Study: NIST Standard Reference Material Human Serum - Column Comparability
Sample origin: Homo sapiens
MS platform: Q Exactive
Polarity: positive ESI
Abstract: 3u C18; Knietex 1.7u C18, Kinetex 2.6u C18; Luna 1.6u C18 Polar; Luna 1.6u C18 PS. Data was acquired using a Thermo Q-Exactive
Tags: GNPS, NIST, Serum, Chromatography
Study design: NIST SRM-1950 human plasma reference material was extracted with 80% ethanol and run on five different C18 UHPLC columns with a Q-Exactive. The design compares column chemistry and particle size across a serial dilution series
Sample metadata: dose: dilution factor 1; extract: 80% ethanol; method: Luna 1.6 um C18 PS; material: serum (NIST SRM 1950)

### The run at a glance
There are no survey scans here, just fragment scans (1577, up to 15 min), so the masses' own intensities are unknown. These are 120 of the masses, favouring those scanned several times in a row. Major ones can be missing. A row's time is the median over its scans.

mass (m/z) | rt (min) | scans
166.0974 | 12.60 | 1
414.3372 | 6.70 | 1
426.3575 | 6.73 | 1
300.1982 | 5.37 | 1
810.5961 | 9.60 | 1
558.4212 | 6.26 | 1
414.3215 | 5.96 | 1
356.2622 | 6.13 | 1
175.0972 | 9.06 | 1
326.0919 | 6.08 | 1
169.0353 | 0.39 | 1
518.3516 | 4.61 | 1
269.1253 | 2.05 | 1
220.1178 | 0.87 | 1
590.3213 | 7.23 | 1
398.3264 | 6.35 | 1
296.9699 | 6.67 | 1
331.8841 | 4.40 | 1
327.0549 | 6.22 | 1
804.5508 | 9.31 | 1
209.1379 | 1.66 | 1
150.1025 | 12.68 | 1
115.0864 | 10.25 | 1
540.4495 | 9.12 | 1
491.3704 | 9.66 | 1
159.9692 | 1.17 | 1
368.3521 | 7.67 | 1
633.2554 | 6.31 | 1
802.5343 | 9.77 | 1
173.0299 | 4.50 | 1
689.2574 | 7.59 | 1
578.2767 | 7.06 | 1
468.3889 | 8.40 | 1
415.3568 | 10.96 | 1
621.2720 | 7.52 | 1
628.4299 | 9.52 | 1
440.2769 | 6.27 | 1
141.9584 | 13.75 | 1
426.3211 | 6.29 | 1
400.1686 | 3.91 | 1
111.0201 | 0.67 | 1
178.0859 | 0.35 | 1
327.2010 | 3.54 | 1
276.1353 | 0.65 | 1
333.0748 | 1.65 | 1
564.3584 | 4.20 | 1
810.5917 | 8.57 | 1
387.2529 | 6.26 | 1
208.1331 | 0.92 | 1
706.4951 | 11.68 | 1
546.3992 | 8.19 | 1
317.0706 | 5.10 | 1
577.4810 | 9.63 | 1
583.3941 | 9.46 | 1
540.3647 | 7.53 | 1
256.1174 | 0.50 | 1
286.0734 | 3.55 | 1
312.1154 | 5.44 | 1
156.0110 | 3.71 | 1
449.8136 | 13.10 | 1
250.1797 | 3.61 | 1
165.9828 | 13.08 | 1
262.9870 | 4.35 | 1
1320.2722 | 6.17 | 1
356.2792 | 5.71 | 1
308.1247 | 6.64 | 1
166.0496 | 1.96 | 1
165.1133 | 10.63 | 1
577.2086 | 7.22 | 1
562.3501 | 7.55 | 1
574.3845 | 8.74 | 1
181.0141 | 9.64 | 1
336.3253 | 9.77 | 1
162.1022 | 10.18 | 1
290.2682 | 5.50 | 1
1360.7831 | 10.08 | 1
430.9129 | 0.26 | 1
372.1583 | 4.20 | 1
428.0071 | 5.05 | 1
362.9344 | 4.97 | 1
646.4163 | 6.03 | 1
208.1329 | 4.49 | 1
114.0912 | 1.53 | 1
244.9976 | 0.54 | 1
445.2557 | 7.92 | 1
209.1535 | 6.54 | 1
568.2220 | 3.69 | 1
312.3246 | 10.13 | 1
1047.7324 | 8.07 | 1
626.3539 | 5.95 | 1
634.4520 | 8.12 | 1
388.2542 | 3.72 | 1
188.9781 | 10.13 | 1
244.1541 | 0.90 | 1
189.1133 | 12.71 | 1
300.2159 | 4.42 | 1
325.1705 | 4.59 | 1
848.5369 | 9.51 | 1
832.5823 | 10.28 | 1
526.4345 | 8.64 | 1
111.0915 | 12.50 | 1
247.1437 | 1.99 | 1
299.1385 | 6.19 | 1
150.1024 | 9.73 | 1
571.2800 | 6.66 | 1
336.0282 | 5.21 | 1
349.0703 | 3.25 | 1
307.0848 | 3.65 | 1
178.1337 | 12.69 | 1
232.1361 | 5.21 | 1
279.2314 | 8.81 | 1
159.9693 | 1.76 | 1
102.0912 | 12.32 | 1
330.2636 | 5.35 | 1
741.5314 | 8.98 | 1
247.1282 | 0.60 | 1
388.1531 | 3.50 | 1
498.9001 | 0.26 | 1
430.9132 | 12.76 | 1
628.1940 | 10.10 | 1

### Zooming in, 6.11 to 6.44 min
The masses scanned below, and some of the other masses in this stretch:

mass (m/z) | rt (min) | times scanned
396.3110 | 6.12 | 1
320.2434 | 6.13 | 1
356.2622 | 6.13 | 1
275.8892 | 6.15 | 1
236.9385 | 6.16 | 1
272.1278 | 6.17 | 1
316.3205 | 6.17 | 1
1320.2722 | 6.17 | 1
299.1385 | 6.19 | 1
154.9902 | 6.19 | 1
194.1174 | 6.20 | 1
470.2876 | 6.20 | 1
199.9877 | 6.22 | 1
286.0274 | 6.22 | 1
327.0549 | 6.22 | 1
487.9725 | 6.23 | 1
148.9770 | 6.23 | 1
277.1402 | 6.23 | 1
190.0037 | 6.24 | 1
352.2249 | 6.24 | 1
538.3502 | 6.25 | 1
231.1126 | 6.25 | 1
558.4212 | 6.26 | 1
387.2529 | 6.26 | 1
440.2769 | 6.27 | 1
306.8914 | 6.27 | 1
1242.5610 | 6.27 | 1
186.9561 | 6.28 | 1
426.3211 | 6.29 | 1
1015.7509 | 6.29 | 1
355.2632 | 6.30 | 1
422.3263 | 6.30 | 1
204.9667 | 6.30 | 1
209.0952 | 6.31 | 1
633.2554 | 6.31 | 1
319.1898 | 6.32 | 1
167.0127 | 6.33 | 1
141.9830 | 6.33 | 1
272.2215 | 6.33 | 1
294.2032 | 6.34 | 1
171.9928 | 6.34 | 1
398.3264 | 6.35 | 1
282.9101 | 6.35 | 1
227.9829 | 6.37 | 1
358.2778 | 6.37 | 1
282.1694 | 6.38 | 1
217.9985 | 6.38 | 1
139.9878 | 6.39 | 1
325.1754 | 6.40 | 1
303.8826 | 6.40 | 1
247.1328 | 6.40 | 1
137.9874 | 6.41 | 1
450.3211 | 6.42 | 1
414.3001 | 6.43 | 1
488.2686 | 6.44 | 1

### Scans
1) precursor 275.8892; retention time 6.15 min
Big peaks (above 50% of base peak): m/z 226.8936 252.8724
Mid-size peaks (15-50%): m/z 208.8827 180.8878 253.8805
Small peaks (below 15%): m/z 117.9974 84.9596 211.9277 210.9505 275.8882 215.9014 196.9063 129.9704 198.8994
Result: Likely inorganic or metal-containing ion.

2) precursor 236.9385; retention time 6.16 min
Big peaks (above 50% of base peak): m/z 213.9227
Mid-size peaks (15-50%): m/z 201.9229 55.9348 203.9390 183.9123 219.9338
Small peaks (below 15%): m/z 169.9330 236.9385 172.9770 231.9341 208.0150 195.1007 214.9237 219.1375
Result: Likely inorganic or metal-containing ion.

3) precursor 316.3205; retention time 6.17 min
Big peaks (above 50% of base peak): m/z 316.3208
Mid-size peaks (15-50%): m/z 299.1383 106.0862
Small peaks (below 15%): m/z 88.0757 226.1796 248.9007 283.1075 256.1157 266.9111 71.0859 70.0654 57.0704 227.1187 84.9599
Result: Likely formula C19H41NO2 ([M+H]+, ion C19H42NO2+).

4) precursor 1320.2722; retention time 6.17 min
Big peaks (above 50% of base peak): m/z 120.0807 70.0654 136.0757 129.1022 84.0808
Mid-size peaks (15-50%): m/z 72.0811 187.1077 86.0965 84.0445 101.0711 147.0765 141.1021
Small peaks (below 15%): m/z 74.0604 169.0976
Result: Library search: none. Formula: undetermined. By mass alone: 147.0765 C5H11N2O3+, 141.1021 C7H13N2O+, 136.0757 C8H10NO+, 129.1022 C6H13N2O+, 120.0807 C8H10N+, 101.0711 C4H9N2O+, 86.0965 C5H12N+, 84.0808 C5H10N+, 84.0445 C4H6NO+, 74.0604 C3H8NO+, 72.0811 C4H10N+, 70.0654 C4H8N+.

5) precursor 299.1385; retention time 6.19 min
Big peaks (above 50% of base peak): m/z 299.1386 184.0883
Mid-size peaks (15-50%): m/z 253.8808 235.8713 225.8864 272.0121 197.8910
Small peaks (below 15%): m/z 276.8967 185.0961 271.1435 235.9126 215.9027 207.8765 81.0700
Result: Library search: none. Formula: undetermined. Precursor loses CO to 271.1435. By mass alone: 81.0700 C6H9+.

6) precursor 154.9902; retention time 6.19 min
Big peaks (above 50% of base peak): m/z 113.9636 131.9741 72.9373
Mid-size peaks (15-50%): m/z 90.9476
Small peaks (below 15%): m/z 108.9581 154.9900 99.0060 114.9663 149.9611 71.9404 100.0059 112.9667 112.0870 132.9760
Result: Likely inorganic or metal-containing ion.

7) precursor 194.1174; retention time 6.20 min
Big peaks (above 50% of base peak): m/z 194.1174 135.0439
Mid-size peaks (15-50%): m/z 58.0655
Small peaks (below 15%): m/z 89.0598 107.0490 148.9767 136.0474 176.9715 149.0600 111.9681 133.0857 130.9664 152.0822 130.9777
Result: Likely formula C11H16NO2 ([M]+, ion C11H16NO2+).
Fragment ions: 194.1174 C11H16NO2+ (precursor) | 135.0439 C8H7O2+ (loss of C3H9N) | 107.0490 C7H7O+ (loss of C4H9NO) | 58.0655 C3H8N+
Possible structures for C11H16NO2 [M]+ (probability): (4-carboxyphenyl)methyl-trimethylazanium, C[N+](C)(C)Cc1ccc(C(=O)O)cc1 56% | (3-carboxyphenyl)methyl-trimethylazanium, C[N+](C)(C)Cc1cccc(C(=O)O)c1 6% | something else 38%

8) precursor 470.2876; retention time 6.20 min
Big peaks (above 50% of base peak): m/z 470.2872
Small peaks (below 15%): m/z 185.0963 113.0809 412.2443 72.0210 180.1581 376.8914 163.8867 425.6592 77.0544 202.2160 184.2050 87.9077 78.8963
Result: Likely formula C26H41NO5 ([M+Na]+, ion C26H41NNaO5+). Likely class: Steroids and steroid derivatives. Another ion of the same compound would help confirm this.
Fragment ions: 470.2872 C26H41NNaO5+ (precursor) | 412.2443 C23H35NNaO4+ (loss of C3H6O) | 202.2160 C12H28NO+ | 185.0963 C13H13O+ | 184.2050 C12H26N+

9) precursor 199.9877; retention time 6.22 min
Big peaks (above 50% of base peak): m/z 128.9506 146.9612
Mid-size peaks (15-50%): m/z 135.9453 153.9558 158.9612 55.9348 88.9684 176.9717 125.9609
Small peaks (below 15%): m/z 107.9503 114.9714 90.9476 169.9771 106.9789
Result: Likely inorganic or metal-containing ion.

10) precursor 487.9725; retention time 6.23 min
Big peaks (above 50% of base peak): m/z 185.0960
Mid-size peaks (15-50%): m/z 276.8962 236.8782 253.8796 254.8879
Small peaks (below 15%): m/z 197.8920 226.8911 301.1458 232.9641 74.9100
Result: Likely inorganic or metal-containing ion.

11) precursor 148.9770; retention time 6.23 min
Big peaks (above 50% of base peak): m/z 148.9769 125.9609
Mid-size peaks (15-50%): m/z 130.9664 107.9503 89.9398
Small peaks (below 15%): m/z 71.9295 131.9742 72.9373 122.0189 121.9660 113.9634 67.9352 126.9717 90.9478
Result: Likely inorganic or metal-containing ion.

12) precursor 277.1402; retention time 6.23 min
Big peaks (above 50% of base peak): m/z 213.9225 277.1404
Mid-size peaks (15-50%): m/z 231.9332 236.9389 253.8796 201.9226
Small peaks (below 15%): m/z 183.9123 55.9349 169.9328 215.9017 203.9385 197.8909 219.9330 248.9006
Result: Likely inorganic or metal-containing ion. A better scan would help confirm this.

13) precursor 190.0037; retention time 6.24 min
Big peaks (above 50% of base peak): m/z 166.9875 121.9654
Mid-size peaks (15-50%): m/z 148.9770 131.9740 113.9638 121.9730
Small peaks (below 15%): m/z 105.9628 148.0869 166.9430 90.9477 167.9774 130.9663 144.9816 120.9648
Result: Likely inorganic or metal-containing ion.

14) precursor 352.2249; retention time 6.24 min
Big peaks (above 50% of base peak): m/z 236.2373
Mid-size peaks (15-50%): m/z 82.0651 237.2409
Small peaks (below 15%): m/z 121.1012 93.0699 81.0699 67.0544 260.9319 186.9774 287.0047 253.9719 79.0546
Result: The ion is C16H35NO5P+. Much of the strong signal is not assigned to this ion.

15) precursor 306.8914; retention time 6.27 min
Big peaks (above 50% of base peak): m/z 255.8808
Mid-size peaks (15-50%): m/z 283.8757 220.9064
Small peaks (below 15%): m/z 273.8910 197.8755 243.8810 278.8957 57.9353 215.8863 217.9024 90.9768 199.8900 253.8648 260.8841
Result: Likely inorganic or metal-containing ion.

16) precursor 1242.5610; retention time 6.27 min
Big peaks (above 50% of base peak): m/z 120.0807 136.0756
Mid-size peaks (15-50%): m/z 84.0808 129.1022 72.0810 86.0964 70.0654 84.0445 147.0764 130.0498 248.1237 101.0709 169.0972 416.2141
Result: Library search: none. Formula: undetermined. By mass alone: 169.0972 C8H13N2O2+, 147.0764 C5H11N2O3+, 136.0756 C8H10NO+, 130.0498 C5H8NO3+, 129.1022 C6H13N2O+, 120.0807 C8H10N+, 101.0709 C4H9N2O+, 86.0964 C5H12N+, 84.0808 C5H10N+, 84.0445 C4H6NO+, 72.0810 C4H10N+, 70.0654 C4H8N+.

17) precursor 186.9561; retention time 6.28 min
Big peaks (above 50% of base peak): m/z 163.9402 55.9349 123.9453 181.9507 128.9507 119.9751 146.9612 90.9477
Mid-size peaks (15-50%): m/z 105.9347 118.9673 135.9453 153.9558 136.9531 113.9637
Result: Likely inorganic or metal-containing ion.

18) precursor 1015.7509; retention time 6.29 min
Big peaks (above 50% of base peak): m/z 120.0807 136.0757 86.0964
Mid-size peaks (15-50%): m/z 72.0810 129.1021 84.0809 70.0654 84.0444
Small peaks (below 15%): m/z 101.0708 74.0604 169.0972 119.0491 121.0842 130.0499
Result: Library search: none. Formula: undetermined. By mass alone: 169.0972 C8H13N2O2+, 136.0757 C8H10NO+, 130.0499 C5H8NO3+, 129.1021 C6H13N2O+, 120.0807 C8H10N+, 101.0708 C4H9N2O+, 86.0964 C5H12N+, 84.0809 C5H10N+, 84.0444 C4H6NO+, 74.0604 C3H8NO+, 72.0810 C4H10N+, 70.0654 C4H8N+.

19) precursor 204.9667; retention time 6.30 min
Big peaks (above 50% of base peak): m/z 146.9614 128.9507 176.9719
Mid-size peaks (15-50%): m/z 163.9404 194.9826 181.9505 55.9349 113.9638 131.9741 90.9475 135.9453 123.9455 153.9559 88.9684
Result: Likely inorganic or metal-containing ion.

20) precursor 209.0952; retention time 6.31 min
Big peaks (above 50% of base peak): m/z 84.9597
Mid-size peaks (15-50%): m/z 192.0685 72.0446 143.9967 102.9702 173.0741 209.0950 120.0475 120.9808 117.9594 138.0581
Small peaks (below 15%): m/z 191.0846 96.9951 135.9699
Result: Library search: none. Formula: undetermined. Precursor loses NH3 to 192.0685, H2O to 191.0846, 2 H2O to 173.0741. By mass alone: 72.0446 C3H6NO+.

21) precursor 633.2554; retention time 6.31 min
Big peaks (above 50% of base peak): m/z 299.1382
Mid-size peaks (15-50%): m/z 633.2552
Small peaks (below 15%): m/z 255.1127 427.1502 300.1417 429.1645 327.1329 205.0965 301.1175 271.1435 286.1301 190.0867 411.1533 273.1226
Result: Best ion formula, uncertain: C33H37N4O9+.
Fragment ions: 633.2552 C33H37N4O9+ (precursor) | 429.1645 C22H25N2O7+ | 427.1502 C22H23N2O7+ | 327.1329 C18H19N2O4+ | 301.1175 C16H17N2O4+ | 299.1382 C17H19N2O3+ | 271.1435 C16H19N2O2+ | 255.1127 C15H15N2O2+ | 205.0965 C11H13N2O2+ | 190.0867 C11H12NO2+

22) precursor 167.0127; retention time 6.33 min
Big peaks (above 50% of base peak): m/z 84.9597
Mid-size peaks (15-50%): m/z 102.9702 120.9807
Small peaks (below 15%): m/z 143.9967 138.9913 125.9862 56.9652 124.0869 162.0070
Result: Likely inorganic or metal-containing ion.

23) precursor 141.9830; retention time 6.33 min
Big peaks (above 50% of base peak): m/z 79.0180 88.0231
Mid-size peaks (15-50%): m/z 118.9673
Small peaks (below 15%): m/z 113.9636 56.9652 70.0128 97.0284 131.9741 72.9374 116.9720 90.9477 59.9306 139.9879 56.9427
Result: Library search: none. Formula: undetermined. By mass alone: 79.0180 C5H3O+.

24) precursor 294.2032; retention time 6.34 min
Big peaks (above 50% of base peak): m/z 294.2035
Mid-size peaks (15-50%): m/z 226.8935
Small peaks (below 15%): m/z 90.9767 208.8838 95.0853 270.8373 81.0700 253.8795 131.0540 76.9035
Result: The ion is C15H29NNaO3+. Another ion of the same compound would help confirm this.

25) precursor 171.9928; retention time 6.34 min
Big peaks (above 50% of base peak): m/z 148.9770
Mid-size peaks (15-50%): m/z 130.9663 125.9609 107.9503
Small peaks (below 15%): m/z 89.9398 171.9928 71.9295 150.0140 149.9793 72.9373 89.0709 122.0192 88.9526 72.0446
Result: Likely inorganic or metal-containing ion.

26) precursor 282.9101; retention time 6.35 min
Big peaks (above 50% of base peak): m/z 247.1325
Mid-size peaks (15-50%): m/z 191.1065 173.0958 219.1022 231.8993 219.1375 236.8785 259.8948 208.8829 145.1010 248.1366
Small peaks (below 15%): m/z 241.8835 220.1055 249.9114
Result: Likely inorganic or metal-containing ion. A better scan would help confirm this.

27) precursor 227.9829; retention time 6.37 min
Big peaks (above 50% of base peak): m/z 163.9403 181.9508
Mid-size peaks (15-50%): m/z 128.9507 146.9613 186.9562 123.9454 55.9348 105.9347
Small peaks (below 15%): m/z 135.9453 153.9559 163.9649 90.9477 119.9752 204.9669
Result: Likely inorganic or metal-containing ion.

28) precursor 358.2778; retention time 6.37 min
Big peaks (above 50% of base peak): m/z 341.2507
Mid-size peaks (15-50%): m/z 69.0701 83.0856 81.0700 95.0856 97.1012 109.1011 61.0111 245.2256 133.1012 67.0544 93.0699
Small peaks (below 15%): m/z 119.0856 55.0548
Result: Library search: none. Candidate ion formulas, none certain: C20H40NO2S+, score 0.79. The first would be C20H39NO2S as [M+H]+. Under C20H40NO2S+: peaks explained: 341.2507 C20H37O2S+, 245.2256 C18H29+, 133.1012 C10H13+, 119.0856 C9H11+, 109.1011 C8H13+, 97.1012 C7H13+, 95.0856 C7H11+, 93.0699 C7H9+, 83.0856 C6H11+, 81.0700 C6H9+, 69.0701 C5H9+, 67.0544 C5H7+, 61.0111 C2H5S+, 55.0548 C4H7+. Precursor loses NH3 to 341.2507.

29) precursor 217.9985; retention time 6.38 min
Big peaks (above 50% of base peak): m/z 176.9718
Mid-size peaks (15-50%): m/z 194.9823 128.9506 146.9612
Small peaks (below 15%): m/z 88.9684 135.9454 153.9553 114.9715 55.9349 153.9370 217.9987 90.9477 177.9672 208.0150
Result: Likely inorganic or metal-containing ion.

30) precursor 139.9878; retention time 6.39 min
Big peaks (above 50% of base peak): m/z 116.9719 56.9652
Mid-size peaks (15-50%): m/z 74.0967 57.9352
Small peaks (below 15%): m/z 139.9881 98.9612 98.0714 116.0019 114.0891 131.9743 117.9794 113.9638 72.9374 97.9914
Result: Likely inorganic or metal-containing ion.

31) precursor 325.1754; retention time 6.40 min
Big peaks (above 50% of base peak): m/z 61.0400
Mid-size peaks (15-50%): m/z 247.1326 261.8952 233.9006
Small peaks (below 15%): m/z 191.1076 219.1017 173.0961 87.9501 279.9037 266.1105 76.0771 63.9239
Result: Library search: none. Candidate ion formulas, none certain: C16H25N2O5+, score 0.34.

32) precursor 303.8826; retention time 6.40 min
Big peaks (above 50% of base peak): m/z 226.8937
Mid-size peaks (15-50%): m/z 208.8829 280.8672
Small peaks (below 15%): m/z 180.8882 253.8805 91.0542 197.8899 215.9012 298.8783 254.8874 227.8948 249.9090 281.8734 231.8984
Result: Likely inorganic or metal-containing ion.

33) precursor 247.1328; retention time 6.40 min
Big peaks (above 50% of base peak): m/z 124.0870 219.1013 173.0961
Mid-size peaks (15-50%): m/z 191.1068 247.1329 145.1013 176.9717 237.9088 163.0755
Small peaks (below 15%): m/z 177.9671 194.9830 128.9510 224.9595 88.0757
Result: The ion is C15H19O3+.
Fragment ions: 247.1329 C15H19O3+ (precursor) | 219.1013 C13H15O3+ (loss of C2H4) | 191.1068 C12H15O2+ (loss of C3H4O) | 173.0961 C12H13O+ (loss of C3H6O2) | 163.0755 C10H11O2+ (loss of C5H8O) | 145.1013 C11H13+

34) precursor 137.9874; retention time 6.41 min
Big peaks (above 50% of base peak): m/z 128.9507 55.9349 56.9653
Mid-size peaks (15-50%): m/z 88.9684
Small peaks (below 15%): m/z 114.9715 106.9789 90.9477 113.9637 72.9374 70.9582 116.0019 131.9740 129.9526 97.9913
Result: Likely inorganic or metal-containing ion.

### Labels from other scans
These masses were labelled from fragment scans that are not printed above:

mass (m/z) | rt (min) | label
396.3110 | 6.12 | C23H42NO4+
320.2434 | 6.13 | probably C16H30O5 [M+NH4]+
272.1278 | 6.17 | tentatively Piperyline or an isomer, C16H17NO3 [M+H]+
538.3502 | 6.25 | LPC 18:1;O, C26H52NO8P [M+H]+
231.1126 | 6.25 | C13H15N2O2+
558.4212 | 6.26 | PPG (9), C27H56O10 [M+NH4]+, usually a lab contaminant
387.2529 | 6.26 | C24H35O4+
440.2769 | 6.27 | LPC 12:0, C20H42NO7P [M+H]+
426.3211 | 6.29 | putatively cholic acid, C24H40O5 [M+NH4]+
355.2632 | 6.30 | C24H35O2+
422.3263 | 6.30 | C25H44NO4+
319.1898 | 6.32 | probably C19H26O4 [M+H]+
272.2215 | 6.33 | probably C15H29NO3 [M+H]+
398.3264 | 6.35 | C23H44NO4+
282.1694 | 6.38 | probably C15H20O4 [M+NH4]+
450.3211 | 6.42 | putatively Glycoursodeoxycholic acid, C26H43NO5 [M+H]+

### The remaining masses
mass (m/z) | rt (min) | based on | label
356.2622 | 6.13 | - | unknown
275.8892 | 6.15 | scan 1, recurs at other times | probably an inorganic or metal-containing ion (perhaps background, or a peak's tail)
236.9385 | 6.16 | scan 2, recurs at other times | probably an inorganic or metal-containing ion (perhaps background, or a peak's tail)
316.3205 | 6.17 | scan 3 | probably C19H41NO2 [M+H]+
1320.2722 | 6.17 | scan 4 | unknown
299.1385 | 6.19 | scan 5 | unknown
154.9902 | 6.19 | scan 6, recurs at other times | probably an inorganic or metal-containing ion (perhaps background, or a peak's tail)
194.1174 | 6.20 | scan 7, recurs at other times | probably C11H16NO2 [M]+ (perhaps background, or a peak's tail)
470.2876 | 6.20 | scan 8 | probably C26H41NO5 [M+Na]+
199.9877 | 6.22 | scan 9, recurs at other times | probably an inorganic or metal-containing ion (perhaps background, or a peak's tail)
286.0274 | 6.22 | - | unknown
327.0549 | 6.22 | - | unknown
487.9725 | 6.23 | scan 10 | probably an inorganic or metal-containing ion
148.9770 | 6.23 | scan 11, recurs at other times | probably an inorganic or metal-containing ion (perhaps background, or a peak's tail)
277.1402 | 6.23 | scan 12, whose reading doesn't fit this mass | unknown
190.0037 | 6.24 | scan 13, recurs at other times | probably an inorganic or metal-containing ion (perhaps background, or a peak's tail)
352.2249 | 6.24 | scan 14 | probably C16H35NO5P+ (the spectrum may be mixed)
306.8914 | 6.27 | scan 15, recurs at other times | probably an inorganic or metal-containing ion (perhaps background, or a peak's tail)
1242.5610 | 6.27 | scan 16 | unknown
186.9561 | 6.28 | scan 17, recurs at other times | probably an inorganic or metal-containing ion (perhaps background, or a peak's tail)
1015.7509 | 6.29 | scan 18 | unknown
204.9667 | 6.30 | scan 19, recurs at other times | probably an inorganic or metal-containing ion (perhaps background, or a peak's tail)
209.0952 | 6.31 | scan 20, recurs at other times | unknown (perhaps background, or a peak's tail)
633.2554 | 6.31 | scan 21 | tentatively C33H37N4O9+
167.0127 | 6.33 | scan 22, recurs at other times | probably an inorganic or metal-containing ion (perhaps background, or a peak's tail)
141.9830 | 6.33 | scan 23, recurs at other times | unknown (perhaps background, or a peak's tail)
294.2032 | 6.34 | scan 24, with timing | probably [M+Na]+ of the molecule that gives 272.2215 (C15H29NO3)
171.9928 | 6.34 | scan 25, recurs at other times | probably an inorganic or metal-containing ion (perhaps background, or a peak's tail)
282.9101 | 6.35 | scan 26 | probably an inorganic or metal-containing ion
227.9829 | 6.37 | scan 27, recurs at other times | probably an inorganic or metal-containing ion (perhaps background, or a peak's tail)
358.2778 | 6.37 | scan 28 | unknown
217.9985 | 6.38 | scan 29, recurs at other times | probably an inorganic or metal-containing ion (perhaps background, or a peak's tail)
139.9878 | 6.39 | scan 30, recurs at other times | probably an inorganic or metal-containing ion (perhaps background, or a peak's tail)
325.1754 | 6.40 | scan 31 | unknown
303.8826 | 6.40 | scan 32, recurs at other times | probably an inorganic or metal-containing ion (perhaps background, or a peak's tail)
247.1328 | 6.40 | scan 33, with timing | probably [M+H-H2O]+ of the molecule that gives 282.1694 (C15H20O4)
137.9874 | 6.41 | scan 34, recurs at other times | probably an inorganic or metal-containing ion (perhaps background, or a peak's tail)
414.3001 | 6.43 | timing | probably [M+H-2H2O]+ of the molecule that gives 450.3211 (putatively Glycoursodeoxycholic acid)
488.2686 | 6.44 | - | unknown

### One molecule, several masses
- At 6.33 min, 2 masses probably come from one molecule, C15H29NO3: 272.2215 [M+H]+ and 294.2032 [M+Na]+.
- At 6.38 min, 2 masses probably come from one molecule, C15H20O4: 282.1694 [M+NH4]+ and 247.1328 [M+H-H2O]+.
- At 6.42 min, 2 masses probably come from one molecule, putatively Glycoursodeoxycholic acid (C26H43NO5): 450.3211 [M+H]+ and 414.3001 [M+H-2H2O]+.